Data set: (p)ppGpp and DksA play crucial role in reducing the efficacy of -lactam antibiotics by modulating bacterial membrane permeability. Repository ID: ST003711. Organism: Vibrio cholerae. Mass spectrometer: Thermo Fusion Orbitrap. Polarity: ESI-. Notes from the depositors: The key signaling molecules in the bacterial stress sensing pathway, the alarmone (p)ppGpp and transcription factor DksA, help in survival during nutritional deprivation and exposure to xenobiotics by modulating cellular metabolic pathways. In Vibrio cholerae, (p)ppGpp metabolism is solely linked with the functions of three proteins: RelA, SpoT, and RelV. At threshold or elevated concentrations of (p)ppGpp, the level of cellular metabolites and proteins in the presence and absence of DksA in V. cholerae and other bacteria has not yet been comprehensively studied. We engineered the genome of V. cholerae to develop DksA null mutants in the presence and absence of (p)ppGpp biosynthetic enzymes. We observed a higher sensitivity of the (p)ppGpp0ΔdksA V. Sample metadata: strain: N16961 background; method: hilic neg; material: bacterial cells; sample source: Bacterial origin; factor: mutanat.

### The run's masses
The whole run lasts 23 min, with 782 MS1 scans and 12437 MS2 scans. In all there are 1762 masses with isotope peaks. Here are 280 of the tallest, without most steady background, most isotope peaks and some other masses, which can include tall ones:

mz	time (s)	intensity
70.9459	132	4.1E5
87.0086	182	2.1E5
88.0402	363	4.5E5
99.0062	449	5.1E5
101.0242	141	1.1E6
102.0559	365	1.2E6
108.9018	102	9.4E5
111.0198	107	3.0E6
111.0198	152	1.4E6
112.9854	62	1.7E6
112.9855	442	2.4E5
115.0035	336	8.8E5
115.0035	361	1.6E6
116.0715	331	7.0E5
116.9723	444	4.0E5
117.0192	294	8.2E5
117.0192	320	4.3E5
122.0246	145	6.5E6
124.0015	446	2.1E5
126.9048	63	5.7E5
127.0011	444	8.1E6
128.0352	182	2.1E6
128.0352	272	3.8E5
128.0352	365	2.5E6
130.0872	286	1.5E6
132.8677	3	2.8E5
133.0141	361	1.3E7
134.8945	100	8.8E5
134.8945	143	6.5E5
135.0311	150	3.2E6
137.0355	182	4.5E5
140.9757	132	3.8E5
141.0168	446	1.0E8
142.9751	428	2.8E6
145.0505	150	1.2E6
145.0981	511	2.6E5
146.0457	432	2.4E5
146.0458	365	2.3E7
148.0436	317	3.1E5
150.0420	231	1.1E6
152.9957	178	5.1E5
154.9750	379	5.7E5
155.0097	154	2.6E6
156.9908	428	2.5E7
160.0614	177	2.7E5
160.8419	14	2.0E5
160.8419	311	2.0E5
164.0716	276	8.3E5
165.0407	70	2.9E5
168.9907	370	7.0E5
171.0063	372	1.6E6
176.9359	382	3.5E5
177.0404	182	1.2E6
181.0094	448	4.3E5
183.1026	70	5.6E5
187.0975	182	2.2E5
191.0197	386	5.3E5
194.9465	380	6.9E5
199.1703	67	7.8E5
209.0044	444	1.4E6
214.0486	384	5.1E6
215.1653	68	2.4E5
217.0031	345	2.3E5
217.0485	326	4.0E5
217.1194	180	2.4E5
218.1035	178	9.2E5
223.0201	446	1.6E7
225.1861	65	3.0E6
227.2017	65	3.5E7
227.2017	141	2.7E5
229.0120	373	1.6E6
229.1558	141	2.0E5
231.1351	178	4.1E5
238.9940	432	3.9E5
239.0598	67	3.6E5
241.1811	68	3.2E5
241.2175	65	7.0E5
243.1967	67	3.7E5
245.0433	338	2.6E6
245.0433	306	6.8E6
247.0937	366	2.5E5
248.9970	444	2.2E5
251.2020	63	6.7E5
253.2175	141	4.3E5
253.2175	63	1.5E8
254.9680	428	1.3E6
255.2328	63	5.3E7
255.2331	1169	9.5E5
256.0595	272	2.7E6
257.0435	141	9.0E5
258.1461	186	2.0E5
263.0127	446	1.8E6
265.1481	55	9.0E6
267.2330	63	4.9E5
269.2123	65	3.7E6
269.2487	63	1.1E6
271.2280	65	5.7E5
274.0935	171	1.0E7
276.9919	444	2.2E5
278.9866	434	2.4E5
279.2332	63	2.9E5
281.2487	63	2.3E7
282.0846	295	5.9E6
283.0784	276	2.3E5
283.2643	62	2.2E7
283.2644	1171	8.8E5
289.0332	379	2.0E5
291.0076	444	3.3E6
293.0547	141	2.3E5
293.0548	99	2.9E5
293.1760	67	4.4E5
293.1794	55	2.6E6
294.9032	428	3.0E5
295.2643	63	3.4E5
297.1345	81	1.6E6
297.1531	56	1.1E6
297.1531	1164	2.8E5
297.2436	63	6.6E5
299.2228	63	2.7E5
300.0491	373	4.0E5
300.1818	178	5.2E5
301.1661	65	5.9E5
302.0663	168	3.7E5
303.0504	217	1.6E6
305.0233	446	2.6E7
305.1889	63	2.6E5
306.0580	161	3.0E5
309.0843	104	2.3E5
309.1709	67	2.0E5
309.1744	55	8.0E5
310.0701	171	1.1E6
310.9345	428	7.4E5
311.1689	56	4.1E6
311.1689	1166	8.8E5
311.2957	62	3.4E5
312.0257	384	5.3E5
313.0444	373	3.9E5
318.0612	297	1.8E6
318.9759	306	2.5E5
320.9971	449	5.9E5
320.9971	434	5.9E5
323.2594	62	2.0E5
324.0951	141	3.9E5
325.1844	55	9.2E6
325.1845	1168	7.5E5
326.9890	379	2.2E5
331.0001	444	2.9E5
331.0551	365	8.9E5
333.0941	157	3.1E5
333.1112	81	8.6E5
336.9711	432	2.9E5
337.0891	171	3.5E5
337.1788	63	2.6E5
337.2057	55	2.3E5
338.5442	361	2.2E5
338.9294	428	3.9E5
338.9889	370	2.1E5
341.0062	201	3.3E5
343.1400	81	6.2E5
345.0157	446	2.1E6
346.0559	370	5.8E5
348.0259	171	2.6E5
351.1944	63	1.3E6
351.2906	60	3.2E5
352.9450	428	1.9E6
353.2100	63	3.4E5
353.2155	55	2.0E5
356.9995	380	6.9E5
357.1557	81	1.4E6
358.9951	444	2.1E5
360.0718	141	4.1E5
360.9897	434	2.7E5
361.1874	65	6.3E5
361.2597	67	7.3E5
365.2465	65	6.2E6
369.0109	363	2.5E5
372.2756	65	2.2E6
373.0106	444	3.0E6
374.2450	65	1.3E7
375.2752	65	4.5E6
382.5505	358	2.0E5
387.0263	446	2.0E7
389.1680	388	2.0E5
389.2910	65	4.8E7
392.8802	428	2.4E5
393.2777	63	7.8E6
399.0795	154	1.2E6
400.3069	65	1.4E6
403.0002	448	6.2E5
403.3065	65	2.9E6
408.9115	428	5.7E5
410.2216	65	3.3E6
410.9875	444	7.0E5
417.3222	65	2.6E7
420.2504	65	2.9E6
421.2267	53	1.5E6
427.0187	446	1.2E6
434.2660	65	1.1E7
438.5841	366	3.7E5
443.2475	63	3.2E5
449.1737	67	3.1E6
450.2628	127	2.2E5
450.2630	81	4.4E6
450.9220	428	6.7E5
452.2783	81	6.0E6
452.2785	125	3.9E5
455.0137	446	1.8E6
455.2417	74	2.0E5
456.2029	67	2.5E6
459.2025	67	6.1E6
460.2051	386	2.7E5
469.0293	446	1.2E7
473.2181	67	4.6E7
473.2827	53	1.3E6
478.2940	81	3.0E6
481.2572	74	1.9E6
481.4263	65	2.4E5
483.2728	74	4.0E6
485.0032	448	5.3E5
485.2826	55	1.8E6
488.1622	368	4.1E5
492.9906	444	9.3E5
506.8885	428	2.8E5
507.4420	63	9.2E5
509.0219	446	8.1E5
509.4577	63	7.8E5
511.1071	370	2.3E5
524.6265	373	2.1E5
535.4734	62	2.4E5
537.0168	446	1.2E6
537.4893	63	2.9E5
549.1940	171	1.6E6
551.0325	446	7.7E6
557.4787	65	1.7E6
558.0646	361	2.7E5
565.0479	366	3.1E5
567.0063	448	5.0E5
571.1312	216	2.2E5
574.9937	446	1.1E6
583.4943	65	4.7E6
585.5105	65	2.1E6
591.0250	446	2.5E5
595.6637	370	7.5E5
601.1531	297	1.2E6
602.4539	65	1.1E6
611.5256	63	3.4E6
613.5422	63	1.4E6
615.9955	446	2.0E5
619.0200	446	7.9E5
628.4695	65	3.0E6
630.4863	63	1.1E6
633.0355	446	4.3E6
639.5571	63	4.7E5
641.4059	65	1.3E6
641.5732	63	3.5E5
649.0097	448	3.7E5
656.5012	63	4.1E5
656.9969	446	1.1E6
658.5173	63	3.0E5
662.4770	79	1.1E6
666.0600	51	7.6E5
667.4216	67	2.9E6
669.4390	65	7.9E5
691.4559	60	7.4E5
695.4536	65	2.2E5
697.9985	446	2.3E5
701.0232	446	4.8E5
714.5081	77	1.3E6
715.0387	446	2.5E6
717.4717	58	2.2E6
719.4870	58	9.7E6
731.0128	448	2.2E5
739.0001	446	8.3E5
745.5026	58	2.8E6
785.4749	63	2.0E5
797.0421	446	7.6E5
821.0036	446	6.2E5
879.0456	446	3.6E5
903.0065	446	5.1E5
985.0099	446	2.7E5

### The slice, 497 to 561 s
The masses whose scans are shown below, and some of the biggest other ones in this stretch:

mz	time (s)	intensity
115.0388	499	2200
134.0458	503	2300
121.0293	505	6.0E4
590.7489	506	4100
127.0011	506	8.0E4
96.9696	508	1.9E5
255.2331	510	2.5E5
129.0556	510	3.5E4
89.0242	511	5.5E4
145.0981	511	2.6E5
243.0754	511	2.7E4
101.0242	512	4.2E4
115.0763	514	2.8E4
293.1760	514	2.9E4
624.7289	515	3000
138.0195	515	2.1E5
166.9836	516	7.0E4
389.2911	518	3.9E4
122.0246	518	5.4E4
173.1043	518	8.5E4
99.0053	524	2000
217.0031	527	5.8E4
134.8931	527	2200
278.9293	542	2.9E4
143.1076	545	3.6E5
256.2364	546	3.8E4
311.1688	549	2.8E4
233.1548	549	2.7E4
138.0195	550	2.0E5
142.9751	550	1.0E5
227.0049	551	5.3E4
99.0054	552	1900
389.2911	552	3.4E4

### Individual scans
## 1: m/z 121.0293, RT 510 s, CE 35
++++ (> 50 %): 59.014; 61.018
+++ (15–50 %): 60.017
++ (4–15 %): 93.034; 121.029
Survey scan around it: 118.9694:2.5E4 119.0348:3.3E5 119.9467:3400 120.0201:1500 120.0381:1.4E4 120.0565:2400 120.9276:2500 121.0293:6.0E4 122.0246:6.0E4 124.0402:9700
Neutral losses: CO to 93.034. Likely formula C7H6O2 ([M-H]-, ion C7H5O2-).

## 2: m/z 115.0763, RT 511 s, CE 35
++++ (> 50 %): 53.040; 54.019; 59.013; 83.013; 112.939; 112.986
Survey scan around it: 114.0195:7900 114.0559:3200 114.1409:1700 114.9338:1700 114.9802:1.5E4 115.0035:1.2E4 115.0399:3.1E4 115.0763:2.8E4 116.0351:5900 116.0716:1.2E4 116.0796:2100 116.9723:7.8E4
Neutral losses: C4H8 to 59.013. Ion formula C6H11O2-; adduct and structure open. This scan alone may not settle the call. Much of the strong signal is not assigned to this ion. The spectrum may be mixed.

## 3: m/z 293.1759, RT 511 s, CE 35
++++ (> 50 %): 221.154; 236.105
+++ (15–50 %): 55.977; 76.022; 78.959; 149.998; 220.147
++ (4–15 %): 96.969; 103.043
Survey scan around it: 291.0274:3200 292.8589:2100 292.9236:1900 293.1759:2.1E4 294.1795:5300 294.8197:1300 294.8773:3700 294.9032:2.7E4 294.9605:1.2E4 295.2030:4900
Ion formula C17H25O4-; adduct and structure open. This scan alone may not settle the call.

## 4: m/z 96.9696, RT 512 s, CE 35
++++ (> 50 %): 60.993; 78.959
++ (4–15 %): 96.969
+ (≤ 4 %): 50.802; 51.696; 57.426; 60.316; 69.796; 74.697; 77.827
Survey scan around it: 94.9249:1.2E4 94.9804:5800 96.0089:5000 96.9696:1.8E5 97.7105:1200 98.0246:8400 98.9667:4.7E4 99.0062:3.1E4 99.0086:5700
Neutral losses: H2O to 78.959, HCl to 60.993. Likely formula CH3ClO3 ([M-H]-, ion CH2ClO3-). This scan alone may not settle the call.
Chance of each structure: 0.32 chloromethanetriol, OC(O)(O)Cl as [M-H]-; 0.06 Carbonic acid, O=C(O)O as [M+Cl]-; 0.62 other

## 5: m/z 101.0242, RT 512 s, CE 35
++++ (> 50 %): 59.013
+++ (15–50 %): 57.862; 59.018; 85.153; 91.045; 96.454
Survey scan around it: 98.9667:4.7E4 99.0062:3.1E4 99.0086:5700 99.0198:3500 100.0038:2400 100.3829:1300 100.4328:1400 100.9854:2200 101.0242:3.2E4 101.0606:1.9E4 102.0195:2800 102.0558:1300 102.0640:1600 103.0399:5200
Neutral losses: C2H2O to 59.013. Ion formula C4H5O3-; adduct and structure open. This scan alone may not settle the call. Much of the strong signal is not assigned to this ion.

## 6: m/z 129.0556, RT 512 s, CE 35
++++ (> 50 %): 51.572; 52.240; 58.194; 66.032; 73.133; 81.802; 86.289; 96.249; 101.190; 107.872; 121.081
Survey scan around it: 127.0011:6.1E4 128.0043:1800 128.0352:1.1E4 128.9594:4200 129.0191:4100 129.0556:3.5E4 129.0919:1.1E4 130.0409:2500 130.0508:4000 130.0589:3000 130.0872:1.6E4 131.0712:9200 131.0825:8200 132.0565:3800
Ion formula C6H9O3-; adduct and structure open. This scan alone may not settle the call. Much of the strong signal is not assigned to this ion.

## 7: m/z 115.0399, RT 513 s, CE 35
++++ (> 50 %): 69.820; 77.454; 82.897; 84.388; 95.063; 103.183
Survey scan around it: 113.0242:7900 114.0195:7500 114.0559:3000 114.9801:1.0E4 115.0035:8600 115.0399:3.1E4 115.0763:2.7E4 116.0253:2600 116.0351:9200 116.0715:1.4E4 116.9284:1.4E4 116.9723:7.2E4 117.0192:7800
Best ion formula, uncertain: C5H7O3-. This scan alone may not settle the call. Much of the strong signal is not assigned to this ion. The spectrum may be mixed.

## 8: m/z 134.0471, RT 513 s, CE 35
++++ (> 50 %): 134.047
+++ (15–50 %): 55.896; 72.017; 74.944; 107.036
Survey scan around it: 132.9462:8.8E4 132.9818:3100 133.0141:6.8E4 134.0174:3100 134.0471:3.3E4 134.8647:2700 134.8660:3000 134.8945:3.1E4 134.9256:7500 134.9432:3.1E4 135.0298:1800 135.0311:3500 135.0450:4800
Neutral losses: HCN to 107.036. Best ion formula, uncertain: C5H4N5-.

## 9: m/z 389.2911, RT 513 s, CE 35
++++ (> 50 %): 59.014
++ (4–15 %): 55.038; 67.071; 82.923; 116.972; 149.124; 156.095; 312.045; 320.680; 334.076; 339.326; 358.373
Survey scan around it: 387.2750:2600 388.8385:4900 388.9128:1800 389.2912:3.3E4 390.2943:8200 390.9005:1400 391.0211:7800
Best ion formula, uncertain: C21H41O6-.

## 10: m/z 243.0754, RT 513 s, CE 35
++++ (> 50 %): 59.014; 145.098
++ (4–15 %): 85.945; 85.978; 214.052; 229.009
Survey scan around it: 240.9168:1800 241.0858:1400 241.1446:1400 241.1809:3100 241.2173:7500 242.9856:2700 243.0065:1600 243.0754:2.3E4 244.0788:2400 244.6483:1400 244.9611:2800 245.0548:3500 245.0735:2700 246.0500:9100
Neutral losses: H3PO4 to 145.098. Candidate ion formulas, none certain: C6H16N2O6P- 0.52. If right, neutral C6H17N2O6P, [M-H]-. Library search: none.

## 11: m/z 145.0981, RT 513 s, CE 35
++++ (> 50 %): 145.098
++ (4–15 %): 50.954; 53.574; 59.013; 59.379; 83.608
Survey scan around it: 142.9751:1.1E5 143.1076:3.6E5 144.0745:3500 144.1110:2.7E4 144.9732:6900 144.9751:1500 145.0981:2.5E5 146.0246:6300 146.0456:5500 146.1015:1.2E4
Ion formula C6H13N2O2-; adduct and structure open. This scan alone may not settle the call.

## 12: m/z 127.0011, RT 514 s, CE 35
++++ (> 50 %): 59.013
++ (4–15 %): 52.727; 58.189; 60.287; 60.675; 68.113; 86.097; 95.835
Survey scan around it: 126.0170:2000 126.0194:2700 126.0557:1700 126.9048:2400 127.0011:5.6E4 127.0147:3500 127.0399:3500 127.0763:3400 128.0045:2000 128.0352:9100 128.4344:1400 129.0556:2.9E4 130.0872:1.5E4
Best ion formula, uncertain: C3H4NaO4-. Another ion of the same compound would help confirm this.

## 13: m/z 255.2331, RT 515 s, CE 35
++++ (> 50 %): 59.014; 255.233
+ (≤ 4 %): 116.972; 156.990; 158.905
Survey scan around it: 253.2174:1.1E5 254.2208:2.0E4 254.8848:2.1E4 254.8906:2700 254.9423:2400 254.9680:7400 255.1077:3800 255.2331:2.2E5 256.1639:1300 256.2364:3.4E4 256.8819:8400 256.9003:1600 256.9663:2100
Likely formula C16H32O2 ([M-H]-, ion C16H31O2-).
Chance of each structure for C16H32O2 [M-H]-: 0.35 Palmitic acid, CCCCCCCCCCCCCCCC(=O)O; 0.11 Tetradecyl acetate, CCCCCCCCCCCCCCOC(C)=O; 0.54 other

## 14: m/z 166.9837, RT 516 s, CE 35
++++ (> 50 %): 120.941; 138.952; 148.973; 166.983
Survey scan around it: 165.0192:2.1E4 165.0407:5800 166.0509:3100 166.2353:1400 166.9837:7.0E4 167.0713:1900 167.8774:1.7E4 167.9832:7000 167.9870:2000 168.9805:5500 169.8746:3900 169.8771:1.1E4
Likely inorganic or metal-containing ion. This scan alone may not settle the call.

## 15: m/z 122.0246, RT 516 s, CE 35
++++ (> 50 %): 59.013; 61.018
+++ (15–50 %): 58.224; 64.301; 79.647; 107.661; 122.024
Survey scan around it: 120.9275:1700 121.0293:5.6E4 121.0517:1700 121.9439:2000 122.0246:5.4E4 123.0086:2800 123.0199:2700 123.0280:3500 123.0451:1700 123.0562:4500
Ion formula C6H4NO2-; adduct and structure open. This scan alone may not settle the call.

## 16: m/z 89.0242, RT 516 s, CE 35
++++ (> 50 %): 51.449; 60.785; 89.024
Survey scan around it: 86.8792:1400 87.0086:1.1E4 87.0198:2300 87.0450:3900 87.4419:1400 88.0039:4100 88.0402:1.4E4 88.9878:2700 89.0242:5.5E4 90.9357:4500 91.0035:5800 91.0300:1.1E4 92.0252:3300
Ion formula C3H5O3-; adduct and structure open. This scan alone may not settle the call. Much of the strong signal is not assigned to this ion.

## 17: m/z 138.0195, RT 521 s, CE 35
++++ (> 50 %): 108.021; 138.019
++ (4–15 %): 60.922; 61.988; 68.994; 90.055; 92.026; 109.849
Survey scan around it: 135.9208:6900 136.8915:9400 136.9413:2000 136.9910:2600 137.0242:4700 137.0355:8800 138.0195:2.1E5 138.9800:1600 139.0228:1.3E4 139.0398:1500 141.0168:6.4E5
Ion formula C6H4NO3-; adduct and structure open.

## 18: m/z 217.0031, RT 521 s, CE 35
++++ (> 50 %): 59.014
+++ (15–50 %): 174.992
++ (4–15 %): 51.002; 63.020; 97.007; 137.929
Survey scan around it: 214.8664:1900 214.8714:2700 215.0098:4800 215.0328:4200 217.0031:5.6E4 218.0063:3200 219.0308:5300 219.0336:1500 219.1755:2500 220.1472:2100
Neutral losses: C2H2O to 174.992. Formula: undetermined. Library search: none.

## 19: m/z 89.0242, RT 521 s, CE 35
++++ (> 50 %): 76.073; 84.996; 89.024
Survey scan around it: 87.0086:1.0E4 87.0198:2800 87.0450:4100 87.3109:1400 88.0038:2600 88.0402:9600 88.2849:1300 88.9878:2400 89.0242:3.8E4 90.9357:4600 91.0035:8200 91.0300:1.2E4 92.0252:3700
Ion formula C3H5O3-; adduct and structure open. This scan alone may not settle the call. Much of the strong signal is not assigned to this ion.

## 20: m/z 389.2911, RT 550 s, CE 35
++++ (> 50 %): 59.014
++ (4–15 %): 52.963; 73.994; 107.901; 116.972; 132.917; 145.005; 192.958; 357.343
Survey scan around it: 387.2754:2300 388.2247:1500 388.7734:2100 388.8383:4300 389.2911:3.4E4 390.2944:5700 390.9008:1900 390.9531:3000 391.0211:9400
Ion formula C21H41O6-; adduct and structure open. This scan alone may not settle the call.

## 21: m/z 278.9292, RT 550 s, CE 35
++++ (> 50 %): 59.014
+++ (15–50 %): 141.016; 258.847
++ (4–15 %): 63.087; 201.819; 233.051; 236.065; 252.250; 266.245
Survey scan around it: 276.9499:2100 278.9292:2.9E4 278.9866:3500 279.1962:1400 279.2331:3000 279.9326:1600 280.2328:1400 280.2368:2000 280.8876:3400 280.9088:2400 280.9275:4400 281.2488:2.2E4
Probably not a sample metabolite as such: salt cluster ion, C4H6O8ClNaK-. This scan alone may not settle the call.

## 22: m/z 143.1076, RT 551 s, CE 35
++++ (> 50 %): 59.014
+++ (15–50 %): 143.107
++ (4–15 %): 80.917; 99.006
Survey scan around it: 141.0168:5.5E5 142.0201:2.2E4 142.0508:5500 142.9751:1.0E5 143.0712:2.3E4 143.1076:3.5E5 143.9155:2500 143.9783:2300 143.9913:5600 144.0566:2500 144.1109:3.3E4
Likely formula C8H16O2 ([M-H]-, ion C8H15O2-).
Chance of each structure for C8H16O2 [M-H]-: 0.33 octanoate, CCCCCCCC(=O)O; 0.04 Hexyl acetate, CCCCCCOC(C)=O; 0.63 other

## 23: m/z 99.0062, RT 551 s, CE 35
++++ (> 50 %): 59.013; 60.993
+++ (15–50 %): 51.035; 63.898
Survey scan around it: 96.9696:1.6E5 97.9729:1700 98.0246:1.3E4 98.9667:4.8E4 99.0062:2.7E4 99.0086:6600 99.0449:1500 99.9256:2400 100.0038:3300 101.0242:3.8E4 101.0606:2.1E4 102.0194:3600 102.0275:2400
Probably not a sample metabolite as such: salt cluster ion, C2H4O3Na-. This scan alone may not settle the call. The spectrum may be mixed.

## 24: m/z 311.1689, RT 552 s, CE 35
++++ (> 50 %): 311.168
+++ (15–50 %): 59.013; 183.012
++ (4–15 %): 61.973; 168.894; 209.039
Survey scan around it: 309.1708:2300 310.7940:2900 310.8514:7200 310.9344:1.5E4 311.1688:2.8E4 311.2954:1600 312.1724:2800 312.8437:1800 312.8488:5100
Best ion formula, uncertain: C17H27O3S-. This scan alone may not settle the call.

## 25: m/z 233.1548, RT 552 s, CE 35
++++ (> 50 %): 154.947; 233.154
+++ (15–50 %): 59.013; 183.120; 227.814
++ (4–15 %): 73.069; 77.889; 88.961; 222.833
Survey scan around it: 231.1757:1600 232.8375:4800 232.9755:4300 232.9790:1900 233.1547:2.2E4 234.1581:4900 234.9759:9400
Ion formula C15H21O2-; adduct and structure open. This scan alone may not settle the call. Much of the strong signal is not assigned to this ion.

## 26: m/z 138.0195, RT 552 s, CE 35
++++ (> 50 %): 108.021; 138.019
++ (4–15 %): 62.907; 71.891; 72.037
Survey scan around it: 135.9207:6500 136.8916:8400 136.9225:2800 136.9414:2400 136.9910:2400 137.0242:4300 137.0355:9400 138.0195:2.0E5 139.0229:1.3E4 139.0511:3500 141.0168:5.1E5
Likely formula C6H5NO3 ([M-H]-, ion C6H4NO3-).

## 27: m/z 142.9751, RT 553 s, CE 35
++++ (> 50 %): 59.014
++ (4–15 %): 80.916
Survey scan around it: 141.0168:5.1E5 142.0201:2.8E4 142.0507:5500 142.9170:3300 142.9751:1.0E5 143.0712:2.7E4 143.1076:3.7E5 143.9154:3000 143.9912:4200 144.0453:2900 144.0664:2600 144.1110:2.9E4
Best ion formula, uncertain: C2H4ClO5-. Another ion of the same compound would help confirm this. The spectrum may be mixed.

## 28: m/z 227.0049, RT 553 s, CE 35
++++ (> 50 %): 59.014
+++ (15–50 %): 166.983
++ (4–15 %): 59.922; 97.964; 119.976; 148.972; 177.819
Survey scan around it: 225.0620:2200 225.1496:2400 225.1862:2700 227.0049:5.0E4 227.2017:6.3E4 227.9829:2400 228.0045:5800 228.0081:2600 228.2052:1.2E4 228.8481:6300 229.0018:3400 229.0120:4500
Candidate ion formulas, none certain: C6H11O5S2- 0.11. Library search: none. The spectrum may be mixed.

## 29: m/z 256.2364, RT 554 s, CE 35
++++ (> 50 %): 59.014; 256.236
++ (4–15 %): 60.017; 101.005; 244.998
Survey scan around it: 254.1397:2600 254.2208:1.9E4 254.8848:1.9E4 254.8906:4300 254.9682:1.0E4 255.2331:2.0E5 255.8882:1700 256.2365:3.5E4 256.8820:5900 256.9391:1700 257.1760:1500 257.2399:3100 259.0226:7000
Likely formula C16H32O2 ([M-H]-, ion C16H31O2-). The selected precursor is its M+1 isotope peak.

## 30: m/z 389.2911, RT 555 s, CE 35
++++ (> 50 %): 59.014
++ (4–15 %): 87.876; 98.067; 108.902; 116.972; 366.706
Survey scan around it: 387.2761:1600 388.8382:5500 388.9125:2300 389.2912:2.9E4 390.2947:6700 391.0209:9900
Best ion formula, uncertain: C21H41O6-.

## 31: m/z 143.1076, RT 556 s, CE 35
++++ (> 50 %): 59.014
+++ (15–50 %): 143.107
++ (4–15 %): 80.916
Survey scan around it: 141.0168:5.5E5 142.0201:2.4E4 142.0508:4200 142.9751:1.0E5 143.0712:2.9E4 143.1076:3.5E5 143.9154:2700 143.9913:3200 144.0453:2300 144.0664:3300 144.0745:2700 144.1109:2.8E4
Likely formula C8H16O2 ([M-H]-, ion C8H15O2-).
Chance of each structure for C8H16O2 [M-H]-: 0.25 Hexyl acetate, CCCCCCOC(C)=O; 0.75 other

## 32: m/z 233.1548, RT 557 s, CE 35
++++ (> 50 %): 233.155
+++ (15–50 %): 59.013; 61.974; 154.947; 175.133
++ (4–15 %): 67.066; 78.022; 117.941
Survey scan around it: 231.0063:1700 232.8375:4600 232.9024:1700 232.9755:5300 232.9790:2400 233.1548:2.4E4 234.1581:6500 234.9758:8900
Ion formula C15H21O2-; adduct and structure open. This scan alone may not settle the call.

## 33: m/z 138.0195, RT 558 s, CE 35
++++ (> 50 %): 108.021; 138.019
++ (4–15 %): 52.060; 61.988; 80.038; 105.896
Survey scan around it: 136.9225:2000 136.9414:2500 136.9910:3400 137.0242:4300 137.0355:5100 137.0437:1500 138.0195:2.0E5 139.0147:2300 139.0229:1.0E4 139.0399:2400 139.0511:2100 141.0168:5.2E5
Ion formula C6H4NO3-; adduct and structure open.

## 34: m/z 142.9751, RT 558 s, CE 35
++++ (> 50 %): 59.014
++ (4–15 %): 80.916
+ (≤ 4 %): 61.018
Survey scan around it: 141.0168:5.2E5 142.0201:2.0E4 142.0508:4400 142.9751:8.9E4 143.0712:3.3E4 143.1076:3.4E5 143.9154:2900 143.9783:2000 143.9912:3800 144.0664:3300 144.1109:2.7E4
Best ion formula, uncertain: C2H4ClO5-. Another ion of the same compound would help confirm this. The spectrum may be mixed.

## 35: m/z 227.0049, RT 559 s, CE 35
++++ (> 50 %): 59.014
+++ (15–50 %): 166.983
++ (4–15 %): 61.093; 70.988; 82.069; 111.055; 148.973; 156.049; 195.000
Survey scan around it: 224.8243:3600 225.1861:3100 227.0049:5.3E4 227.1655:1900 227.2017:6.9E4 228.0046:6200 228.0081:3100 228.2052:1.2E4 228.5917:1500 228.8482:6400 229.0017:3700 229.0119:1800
Candidate ion formulas, none certain: C6H11O5S2- 0.14. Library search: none. The spectrum may be mixed.

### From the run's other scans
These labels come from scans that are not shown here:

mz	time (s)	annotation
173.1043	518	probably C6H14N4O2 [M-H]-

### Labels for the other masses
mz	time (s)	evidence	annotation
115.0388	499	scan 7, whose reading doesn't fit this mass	not assigned
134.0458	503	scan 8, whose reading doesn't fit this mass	not assigned
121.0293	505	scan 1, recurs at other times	probably C7H6O2 [M-H]- (perhaps background, or a peak's tail)
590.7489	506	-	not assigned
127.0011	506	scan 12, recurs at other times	tentatively C3H4NaO4- (perhaps background, or a peak's tail)
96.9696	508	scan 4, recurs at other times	probably CH3ClO3 [M-H]- (perhaps background, or a peak's tail)
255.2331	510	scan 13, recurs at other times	probably C16H32O2 [M-H]- (perhaps background, or a peak's tail)
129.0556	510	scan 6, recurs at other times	probably C6H9O3- (the spectrum may be mixed) (perhaps background, or a peak's tail)
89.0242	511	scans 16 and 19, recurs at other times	probably C3H5O3- (the spectrum may be mixed) (perhaps background, or a peak's tail)
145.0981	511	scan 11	probably C6H13N2O2-
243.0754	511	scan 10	not assigned
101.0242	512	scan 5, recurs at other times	probably C4H5O3- (the spectrum may be mixed) (perhaps background, or a peak's tail)
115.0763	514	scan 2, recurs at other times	probably C6H11O2- (the spectrum may be mixed) (perhaps background, or a peak's tail)
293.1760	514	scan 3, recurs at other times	probably C17H25O4- (perhaps background, or a peak's tail)
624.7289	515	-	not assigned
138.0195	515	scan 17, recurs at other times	probably C6H4NO3- (perhaps background, or a peak's tail)
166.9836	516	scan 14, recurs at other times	probably an inorganic or metal-containing ion (perhaps background, or a peak's tail)
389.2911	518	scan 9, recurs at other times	tentatively C21H41O6- (perhaps background, or a peak's tail)
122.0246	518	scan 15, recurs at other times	probably C6H4NO2- (perhaps background, or a peak's tail)
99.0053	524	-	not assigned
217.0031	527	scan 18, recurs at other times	not assigned (perhaps background, or a peak's tail)
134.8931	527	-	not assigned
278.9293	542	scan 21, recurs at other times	probably a salt cluster ion (perhaps background, or a peak's tail)
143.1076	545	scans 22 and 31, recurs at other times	probably C8H16O2 [M-H]- (perhaps background, or a peak's tail)
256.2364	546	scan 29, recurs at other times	perhaps an isotope peak of C16H31O2- (perhaps background, or a peak's tail)
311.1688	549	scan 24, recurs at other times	tentatively C17H27O3S- (perhaps background, or a peak's tail)
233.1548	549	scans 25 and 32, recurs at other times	probably C15H21O2- (the spectrum may be mixed) (perhaps background, or a peak's tail)
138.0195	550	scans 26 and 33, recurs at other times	probably C6H5NO3 [M-H]- (perhaps background, or a peak's tail)
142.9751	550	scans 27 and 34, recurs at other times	tentatively C2H4ClO5- (the spectrum may be mixed) (perhaps background, or a peak's tail)
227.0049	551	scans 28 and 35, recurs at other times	not assigned (perhaps background, or a peak's tail)
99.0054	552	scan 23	probably a salt cluster ion
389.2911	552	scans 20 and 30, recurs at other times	probably C21H41O6- (perhaps background, or a peak's tail)